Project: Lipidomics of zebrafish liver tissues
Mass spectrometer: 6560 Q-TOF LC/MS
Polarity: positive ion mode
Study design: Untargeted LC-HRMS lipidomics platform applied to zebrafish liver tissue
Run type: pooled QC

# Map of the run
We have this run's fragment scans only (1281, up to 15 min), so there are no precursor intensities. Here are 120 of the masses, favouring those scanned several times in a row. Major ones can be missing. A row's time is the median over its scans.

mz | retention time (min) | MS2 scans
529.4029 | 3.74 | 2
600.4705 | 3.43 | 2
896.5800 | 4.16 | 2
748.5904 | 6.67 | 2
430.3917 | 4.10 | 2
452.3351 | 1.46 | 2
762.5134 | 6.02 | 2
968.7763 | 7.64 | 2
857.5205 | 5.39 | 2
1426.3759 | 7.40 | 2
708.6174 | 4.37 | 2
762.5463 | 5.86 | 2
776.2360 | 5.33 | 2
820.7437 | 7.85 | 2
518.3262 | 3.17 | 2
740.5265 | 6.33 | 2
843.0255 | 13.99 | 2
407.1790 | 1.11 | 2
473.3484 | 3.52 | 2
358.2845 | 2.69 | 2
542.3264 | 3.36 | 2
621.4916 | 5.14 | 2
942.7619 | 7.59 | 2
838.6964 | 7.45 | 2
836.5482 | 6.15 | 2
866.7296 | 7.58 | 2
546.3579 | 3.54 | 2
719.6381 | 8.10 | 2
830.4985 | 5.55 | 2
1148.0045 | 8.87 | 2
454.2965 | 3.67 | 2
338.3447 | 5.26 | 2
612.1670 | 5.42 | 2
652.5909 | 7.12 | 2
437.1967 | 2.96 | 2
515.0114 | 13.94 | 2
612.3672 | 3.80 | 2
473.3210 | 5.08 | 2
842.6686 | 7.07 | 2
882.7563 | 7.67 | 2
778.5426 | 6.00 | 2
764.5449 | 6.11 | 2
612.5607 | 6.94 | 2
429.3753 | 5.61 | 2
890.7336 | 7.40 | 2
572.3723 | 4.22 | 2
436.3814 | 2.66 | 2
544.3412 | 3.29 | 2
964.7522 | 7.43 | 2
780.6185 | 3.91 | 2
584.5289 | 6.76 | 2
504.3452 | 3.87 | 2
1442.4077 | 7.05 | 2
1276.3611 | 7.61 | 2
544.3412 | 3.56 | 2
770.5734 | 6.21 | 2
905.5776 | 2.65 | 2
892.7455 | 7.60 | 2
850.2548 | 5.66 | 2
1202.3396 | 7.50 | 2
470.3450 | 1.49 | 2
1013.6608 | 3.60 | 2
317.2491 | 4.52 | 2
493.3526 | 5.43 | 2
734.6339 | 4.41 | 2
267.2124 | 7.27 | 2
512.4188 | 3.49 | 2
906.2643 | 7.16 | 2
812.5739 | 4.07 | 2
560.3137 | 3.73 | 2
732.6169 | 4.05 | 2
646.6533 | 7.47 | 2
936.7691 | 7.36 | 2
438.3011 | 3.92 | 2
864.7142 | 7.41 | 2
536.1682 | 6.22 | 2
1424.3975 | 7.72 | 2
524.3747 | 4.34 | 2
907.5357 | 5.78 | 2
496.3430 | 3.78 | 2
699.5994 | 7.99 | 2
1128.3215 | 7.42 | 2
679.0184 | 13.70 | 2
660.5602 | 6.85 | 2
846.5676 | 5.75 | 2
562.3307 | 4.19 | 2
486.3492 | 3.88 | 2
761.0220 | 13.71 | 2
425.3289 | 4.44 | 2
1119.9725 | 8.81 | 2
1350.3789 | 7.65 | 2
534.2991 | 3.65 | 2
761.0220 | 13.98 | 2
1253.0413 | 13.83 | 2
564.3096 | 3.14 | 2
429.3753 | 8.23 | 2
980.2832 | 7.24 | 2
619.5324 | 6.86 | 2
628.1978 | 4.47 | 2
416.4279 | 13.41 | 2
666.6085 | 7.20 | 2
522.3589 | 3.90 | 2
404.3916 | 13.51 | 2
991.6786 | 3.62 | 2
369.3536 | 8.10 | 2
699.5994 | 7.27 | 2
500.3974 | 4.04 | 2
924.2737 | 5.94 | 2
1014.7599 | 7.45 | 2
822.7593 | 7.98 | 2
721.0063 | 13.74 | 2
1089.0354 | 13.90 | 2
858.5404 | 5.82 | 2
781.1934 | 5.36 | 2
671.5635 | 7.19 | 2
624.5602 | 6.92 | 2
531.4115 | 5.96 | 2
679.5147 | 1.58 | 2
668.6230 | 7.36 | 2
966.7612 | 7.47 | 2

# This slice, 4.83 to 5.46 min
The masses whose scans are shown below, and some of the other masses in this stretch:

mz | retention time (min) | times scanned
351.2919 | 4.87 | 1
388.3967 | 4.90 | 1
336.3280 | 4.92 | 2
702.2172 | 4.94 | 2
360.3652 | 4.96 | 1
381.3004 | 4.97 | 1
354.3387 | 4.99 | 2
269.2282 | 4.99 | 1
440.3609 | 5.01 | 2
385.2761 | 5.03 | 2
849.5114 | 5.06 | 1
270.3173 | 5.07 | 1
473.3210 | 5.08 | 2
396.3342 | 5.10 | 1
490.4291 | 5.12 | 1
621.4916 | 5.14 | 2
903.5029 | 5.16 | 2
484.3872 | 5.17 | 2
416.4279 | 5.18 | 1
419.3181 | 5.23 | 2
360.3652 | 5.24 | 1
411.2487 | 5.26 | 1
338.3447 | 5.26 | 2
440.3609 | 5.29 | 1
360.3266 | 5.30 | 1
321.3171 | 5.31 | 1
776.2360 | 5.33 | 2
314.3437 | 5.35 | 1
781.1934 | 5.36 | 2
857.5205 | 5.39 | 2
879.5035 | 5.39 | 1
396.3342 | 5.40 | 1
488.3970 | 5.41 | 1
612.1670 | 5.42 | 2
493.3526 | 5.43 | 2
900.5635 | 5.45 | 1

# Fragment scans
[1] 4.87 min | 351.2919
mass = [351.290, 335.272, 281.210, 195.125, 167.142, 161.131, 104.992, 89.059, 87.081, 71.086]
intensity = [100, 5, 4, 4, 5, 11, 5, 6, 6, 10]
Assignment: Tentative composition C22H39O3+. Confidence 0.76.
Fragment ions: 351.290 = C22H39O3+ (precursor) | 281.210 = C17H29O3+ loss of C5H10 | 167.142 = C11H19O+ loss of C11H20O2 | 161.131 = C12H17+ loss of C10H22O3 | 87.081 = C5H11O+ | 71.086 = C5H11+

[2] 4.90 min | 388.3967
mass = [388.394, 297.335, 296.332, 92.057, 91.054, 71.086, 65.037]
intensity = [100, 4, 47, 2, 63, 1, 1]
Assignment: [M]+ of C27H50N: N-Benzyldimethylstearyl ammonium, CCCCCCCCCCCCCCCCCC[N+](C)(C)Cc1ccccc1, or an isomer much like it. Confidence 0.96. Class: Benzene and substituted derivatives.
Fragment ions: 388.394 = C27H50N+ (precursor) | 91.054 = C7H7+

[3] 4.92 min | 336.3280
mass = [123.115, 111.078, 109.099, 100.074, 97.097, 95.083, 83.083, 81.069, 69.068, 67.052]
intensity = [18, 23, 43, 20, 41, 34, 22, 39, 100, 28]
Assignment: Tentative composition C22H42NO+. Much of the strong signal is not assigned to this ion.

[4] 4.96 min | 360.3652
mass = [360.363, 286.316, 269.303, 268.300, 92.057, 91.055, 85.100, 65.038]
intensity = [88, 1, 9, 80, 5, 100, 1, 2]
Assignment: [M]+ of C25H46N: Cetalkonium, CCCCCCCCCCCCCCCC[N+](C)(C)Cc1ccccc1, or an isomer much like it. Confidence 0.97. Class: Benzene and substituted derivatives.
Fragment ions: 360.363 = C25H46N+ (precursor) | 91.055 = C7H7+

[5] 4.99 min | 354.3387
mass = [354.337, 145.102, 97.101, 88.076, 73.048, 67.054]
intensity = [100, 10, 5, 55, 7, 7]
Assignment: Composition C22H44NO2+; not identified further. Confidence 0.97.
Fragment ions: 354.337 = C22H44NO2+ (precursor) | 145.102 = C11H13+ | 97.101 = C7H13+ | 88.076 = C4H10NO+ | 67.054 = C5H7+

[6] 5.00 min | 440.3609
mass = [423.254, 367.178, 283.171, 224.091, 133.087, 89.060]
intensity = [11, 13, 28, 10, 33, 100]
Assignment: Ion C22H50NO7+, likely [M+NH4]+ of C22H46O7; structure open. Confidence 0.90. Class: Organooxygen compounds. This scan alone may not settle the call.
Fragment ions: 89.060 = C4H9O2+
Chance of each structure for C22H46O7 [M+NH4]+: 44% CCCCCCCCCCOCCOCCOCCOCCOCCOCCO | 56% something else

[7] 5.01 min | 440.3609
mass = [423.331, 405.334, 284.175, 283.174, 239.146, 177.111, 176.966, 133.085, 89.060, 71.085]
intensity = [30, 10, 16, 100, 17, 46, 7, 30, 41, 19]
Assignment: Tentatively CCCCCCCCCCOCCOCCOCCOCCOCCOCCO or a related isomer (C22H46O7, [M+NH4]+). Confidence 0.50. Class: Organooxygen compounds.
Fragment ions: 423.331 = C22H47O7+ loss of NH3 | 283.174 = C12H27O7+ loss of C10H23N | 177.111 = C8H17O4+ | 89.060 = C4H9O2+ | 71.085 = C5H11+
Chance of each structure for C22H46O7 [M+NH4]+: 42% CCCCCCCCCCOCCOCCOCCOCCOCCOCCO | 5% CCCCCCCCC(C)OCCOCCOCCOCCOCCOCCO (in silico) | 5% CCCCCC(CCC)COCCOCCOCCOCCOCCOCCO | 48% something else

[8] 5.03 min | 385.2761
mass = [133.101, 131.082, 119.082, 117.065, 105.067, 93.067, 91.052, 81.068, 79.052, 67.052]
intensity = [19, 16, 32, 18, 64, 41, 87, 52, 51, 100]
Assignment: Tentative composition C25H37O3+. This scan alone may not settle the call. Much of the strong signal is not assigned to this ion.

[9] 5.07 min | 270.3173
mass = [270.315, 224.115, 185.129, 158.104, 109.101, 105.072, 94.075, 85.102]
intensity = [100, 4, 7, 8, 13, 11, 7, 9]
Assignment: Composition C18H40N+; not identified further.

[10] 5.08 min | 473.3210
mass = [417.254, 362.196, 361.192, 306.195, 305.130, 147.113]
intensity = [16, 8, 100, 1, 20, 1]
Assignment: Ion C29H46O3P+, likely [M+H]+ of C29H45O3P; structure open. Confidence 0.76. Class: Benzene and substituted derivatives.
Fragment ions: 417.254 = C25H38O3P+ loss of C4H8 | 361.192 = C21H30O3P+ loss of C8H16 | 305.130 = C17H22O3P+ loss of C12H24

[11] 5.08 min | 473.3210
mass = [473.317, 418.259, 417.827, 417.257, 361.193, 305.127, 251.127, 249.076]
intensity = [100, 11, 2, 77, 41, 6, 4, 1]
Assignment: Tentative composition C29H46O3P+. This scan alone may not settle the call.

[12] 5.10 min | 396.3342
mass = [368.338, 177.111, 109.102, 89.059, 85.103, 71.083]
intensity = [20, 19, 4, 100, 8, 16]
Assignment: Ion C20H46NO6+, likely [M+NH4]+ of C20H42O6; structure open. Confidence 0.91.
Fragment ions: 177.111 = C8H17O4+ | 89.059 = C4H9O2+
Chance of each structure for C20H42O6 [M+NH4]+: 14% 2-[2-[2-[2-(2-decoxyethoxy)ethoxy]ethoxy]ethoxy]ethanol, CCCCCCCCCCOCCOCCOCCOCCOCCO | 13% CCCCCCCCC(C)OCCOCCOCCOCCOCCO | 4% CCCCCCC(C)CCOCCOCCOCCOCCOCCO | 3% CCCCCCCC(CC)OCCOCCOCCOCCOCCO | 66% something else

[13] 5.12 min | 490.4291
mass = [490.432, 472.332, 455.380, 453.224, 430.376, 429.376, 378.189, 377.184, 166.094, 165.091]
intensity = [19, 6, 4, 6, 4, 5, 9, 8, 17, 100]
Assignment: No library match. Ranked ion formulas (unconfirmed): C31H56NO3+, score 0.16. Small ions: 165.091 C10H13O2+.

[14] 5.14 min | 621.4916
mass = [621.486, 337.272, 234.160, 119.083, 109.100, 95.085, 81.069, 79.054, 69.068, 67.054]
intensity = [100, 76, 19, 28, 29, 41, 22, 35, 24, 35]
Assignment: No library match. No formula scored well. Small ions: 95.085 C7H11+, 79.054 C6H7+, 67.054 C5H7+.

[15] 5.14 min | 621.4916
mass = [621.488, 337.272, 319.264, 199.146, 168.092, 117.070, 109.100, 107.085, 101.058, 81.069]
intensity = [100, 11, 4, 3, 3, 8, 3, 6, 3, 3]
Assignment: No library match. No formula scored well. Small ions: 117.070 C9H9+, 107.085 C8H11+.

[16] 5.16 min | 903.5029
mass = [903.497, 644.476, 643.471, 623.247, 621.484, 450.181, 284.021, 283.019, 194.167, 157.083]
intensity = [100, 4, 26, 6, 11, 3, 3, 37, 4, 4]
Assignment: A weak lead: PI 38:7, C47H77O13P, [M+Na]+. Confidence 0.70.
Fragment ions: 903.497 = C47H77NaO13P+ (precursor) | 283.019 = C6H13NaO9P+ | 157.083 = C6H14NaO3+

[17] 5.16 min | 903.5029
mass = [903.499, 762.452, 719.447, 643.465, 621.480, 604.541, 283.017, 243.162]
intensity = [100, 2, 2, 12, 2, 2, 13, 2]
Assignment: Tentative composition C47H77NaO13P+. Confidence 0.74.
Fragment ions: 903.499 = C47H77NaO13P+ (precursor) | 643.465 = C34H69NaO7P+

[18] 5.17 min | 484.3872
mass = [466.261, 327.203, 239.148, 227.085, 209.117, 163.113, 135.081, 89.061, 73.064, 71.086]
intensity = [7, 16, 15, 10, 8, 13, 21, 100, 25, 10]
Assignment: Composition C24H54NO8+; not identified further. This scan alone may not settle the call.

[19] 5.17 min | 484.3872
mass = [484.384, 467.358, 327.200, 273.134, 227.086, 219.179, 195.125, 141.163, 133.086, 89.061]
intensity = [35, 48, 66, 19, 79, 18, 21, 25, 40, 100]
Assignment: Composition C24H54NO8+; not identified further.

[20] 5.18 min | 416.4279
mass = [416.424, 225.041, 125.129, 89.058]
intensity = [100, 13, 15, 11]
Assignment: Tentative composition C29H54N+. This scan alone may not settle the call.

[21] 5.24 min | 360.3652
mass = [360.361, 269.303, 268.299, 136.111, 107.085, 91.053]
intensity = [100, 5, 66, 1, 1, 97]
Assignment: Tentatively Cetalkonium, CCCCCCCCCCCCCCCC[N+](C)(C)Cc1ccccc1 or a related isomer (C25H46N, [M]+). Confidence 0.63. Class: Benzene and substituted derivatives. This scan alone may not settle the call.
Fragment ions: 360.361 = C25H46N+ (precursor) | 268.299 = C18H38N+ loss of C7H8 | 91.053 = C7H7+

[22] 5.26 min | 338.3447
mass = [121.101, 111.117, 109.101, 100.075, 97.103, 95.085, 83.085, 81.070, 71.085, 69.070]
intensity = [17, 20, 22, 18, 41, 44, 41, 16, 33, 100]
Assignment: Ion C22H44NO+, likely [M+H]+ of C22H43NO; structure open. This scan alone may not settle the call. Confidence 0.91.
Fragment ions: 121.101 = C9H13+ | 111.117 = C8H15+ | 109.101 = C8H13+ | 100.075 = C5H10NO+ | 95.085 = C7H11+ | 83.085 = C6H11+ | 81.070 = C6H9+ | 71.085 = C5H11+ | 69.070 = C5H9+

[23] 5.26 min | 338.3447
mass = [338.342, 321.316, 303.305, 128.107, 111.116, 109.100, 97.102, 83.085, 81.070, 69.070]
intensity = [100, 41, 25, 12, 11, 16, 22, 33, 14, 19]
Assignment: Composition C22H44NO+; not identified further. Confidence 1.00. Class: Fatty Acyls.
Fragment ions: 338.342 = C22H44NO+ (precursor) | 303.305 = C22H39+ loss of H2O + NH3 | 128.107 = C7H14NO+ | 111.116 = C8H15+ | 109.100 = C8H13+ | 97.102 = C7H13+ | 83.085 = C6H11+ | 81.070 = C6H9+ | 69.070 = C5H9+

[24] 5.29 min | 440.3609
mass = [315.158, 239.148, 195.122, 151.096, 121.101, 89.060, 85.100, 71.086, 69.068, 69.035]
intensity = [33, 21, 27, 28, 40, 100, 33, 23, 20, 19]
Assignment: Tentatively CCCCCCCCCCOCCOCCOCCOCCOCCOCCO or a related isomer (C22H46O7, [M+NH4]+). Confidence 0.59.
Fragment ions: 239.148 = C10H23O6+ | 195.122 = C8H19O5+ | 151.096 = C6H15O4+ | 121.101 = C9H13+ | 89.060 = C4H9O2+ | 85.100 = C6H13+ | 71.086 = C5H11+

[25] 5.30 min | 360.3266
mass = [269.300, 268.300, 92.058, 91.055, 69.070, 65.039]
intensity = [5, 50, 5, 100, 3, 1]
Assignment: Appears at about the same time as scan 22, and the two masses fit one molecule, C22H43NO, as [M+H]+ there and [M+Na]+ here. A weak lead: FA 22:1 amide, C22H43NO, [M+Na]+. Another ion of the same compound would help confirm this. Confidence 0.89.
Fragment ions: 268.300 = C18H38N+ loss of C4H5NaO | 91.055 = C7H7+

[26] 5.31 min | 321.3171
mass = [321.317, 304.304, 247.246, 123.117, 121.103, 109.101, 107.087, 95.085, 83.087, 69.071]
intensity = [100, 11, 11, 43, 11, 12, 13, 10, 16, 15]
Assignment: Appears at about the same time as scan 22, and the two masses fit one molecule, C22H43NO, as [M+H]+ there and [M+H-NH3]+ here. Without that clue: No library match. No formula scored well. Small ions: 109.101 C8H13+, 95.085 C7H11+.

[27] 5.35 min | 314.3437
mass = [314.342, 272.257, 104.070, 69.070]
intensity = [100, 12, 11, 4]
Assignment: Composition C20H44NO+; not identified further. This scan alone may not settle the call.

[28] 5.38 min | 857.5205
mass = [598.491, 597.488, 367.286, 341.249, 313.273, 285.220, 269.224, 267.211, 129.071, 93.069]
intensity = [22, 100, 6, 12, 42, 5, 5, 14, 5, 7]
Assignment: A weak lead: PI 36:5, C45H77O13P, [M+H]+. Confidence 0.62.
Fragment ions: 597.488 = C39H65O4+ | 313.273 = C19H37O3+ | 285.220 = C20H29O+ | 267.211 = C20H27+ | 93.069 = C7H9+

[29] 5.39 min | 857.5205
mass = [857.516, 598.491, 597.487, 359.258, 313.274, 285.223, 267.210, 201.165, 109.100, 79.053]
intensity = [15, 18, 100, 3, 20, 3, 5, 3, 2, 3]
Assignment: A weak lead: PI 36:5, C45H77O13P, [M+H]+. Confidence 0.65.
Fragment ions: 857.516 = C45H78O13P+ (precursor) | 597.487 = C39H65O4+ | 267.210 = C20H27+

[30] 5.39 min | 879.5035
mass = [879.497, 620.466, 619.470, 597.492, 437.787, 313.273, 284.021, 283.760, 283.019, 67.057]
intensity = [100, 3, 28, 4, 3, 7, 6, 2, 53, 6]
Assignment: Elutes with scan 28, and the two masses fit one molecule, C45H77O13P, as [M+H]+ there and [M+Na]+ here. [M+Na]+ of PI 36:5, C45H77O13P. Confidence 0.93.
Fragment ions: 879.497 = C45H77NaO13P+ (precursor) | 313.273 = C19H37O3+ | 283.019 = C6H13NaO9P+

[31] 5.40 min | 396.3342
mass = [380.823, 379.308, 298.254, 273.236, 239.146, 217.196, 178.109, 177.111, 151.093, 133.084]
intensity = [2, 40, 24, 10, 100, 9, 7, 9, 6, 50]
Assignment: Composition C20H46NO6+; not identified further. This scan alone may not settle the call. Much of the strong signal is not assigned to this ion.

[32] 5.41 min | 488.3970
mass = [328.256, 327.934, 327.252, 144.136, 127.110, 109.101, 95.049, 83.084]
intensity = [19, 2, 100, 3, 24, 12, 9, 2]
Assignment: Tentative composition C27H54NO6+.
Fragment ions: 327.252 = C19H35O4+ loss of C8H19NO2 | 109.101 = C8H13+ | 95.049 = C6H7O+

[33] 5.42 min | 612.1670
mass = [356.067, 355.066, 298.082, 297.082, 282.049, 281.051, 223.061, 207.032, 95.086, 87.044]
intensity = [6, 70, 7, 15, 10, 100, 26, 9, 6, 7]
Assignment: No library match. No formula scored well. Small ions: 95.086 C7H11+, 87.044 C4H7O2+.

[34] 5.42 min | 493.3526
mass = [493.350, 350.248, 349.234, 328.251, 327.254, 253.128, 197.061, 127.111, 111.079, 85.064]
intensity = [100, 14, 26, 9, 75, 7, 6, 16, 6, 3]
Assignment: Tentative composition C27H50NaO6+.

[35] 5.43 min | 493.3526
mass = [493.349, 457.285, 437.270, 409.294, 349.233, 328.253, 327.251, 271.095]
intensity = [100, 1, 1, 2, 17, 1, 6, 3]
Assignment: Tentative composition C27H50NaO6+.
Fragment ions: 493.349 = C27H50NaO6+ (precursor) | 409.294 = C24H41O5+ | 349.233 = C19H34NaO4+ loss of C8H16O2 | 327.251 = C17H36NaO4+ loss of C10H14O2

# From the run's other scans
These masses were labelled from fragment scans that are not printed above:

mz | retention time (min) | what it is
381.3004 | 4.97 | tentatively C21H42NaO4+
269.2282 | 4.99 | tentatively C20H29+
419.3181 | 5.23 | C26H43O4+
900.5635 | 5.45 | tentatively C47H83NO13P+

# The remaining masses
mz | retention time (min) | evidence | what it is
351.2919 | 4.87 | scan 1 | tentatively C22H39O3+
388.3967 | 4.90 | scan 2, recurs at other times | N-Benzyldimethylstearyl ammonium or an isomer, C27H50N [M]+, usually a lab contaminant (perhaps background, or a peak's tail)
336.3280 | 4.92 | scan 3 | tentatively C22H42NO+ (the spectrum may be mixed)
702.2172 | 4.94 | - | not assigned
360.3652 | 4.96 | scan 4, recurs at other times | Cetalkonium or an isomer, C25H46N [M]+, usually a lab contaminant (perhaps background, or a peak's tail)
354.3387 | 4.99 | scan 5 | C22H44NO2+
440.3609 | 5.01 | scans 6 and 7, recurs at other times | tentatively CCCCCCCCCCOCCOCCOCCOCCOCCOCCO or an isomer, C22H46O7 [M+NH4]+, usually a lab contaminant (perhaps background, or a peak's tail)
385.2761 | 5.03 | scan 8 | tentatively C25H37O3+ (the spectrum may be mixed)
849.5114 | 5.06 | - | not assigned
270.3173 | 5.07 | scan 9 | probably C18H40N+
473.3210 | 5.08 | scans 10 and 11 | probably C29H45O3P [M+H]+
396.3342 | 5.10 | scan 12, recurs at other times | probably C20H42O6 [M+NH4]+ (perhaps background, or a peak's tail)
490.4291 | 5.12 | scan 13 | not assigned
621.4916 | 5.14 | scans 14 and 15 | not assigned
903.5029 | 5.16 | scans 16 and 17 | tentatively PI 38:7, C47H77O13P [M+Na]+
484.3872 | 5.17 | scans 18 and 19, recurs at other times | probably C24H54NO8+ (perhaps background, or a peak's tail)
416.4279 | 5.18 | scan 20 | tentatively C29H54N+
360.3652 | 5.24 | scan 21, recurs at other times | tentatively Cetalkonium or an isomer, C25H46N [M]+, usually a lab contaminant (perhaps background, or a peak's tail)
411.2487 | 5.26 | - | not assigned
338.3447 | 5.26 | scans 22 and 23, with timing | probably [M+H]+ of the molecule that gives 360.3266 (tentatively FA 22:1 amide), usually a lab contaminant
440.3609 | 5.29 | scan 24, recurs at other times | tentatively CCCCCCCCCCOCCOCCOCCOCCOCCOCCO or an isomer, C22H46O7 [M+NH4]+, usually a lab contaminant (perhaps background, or a peak's tail)
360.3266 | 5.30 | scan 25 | tentatively FA 22:1 amide, C22H43NO [M+Na]+, usually a lab contaminant
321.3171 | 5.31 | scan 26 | not assigned
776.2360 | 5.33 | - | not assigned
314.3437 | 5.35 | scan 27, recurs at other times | probably C20H44NO+ (perhaps background, or a peak's tail)
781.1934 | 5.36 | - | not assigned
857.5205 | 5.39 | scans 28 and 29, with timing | probably [M+H]+ of the molecule that gives 879.5035 (PI 36:5)
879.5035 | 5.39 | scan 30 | PI 36:5, C45H77O13P [M+Na]+
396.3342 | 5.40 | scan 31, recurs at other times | probably C20H46NO6+ (the spectrum may be mixed) (perhaps background, or a peak's tail)
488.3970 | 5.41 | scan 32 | tentatively C27H54NO6+
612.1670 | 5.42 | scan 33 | not assigned
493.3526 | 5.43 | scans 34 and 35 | tentatively C27H50NaO6+

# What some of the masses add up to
- At 5.30 min, 2 masses probably come from one molecule, tentatively FA 22:1 amide (C22H43NO), usually a lab contaminant: 360.3266 [M+Na]+ and 338.3447 [M+H]+.
- At 5.39 min, 2 masses probably come from one molecule, PI 36:5 (C45H77O13P): 879.5035 [M+Na]+ and 857.5205 [M+H]+.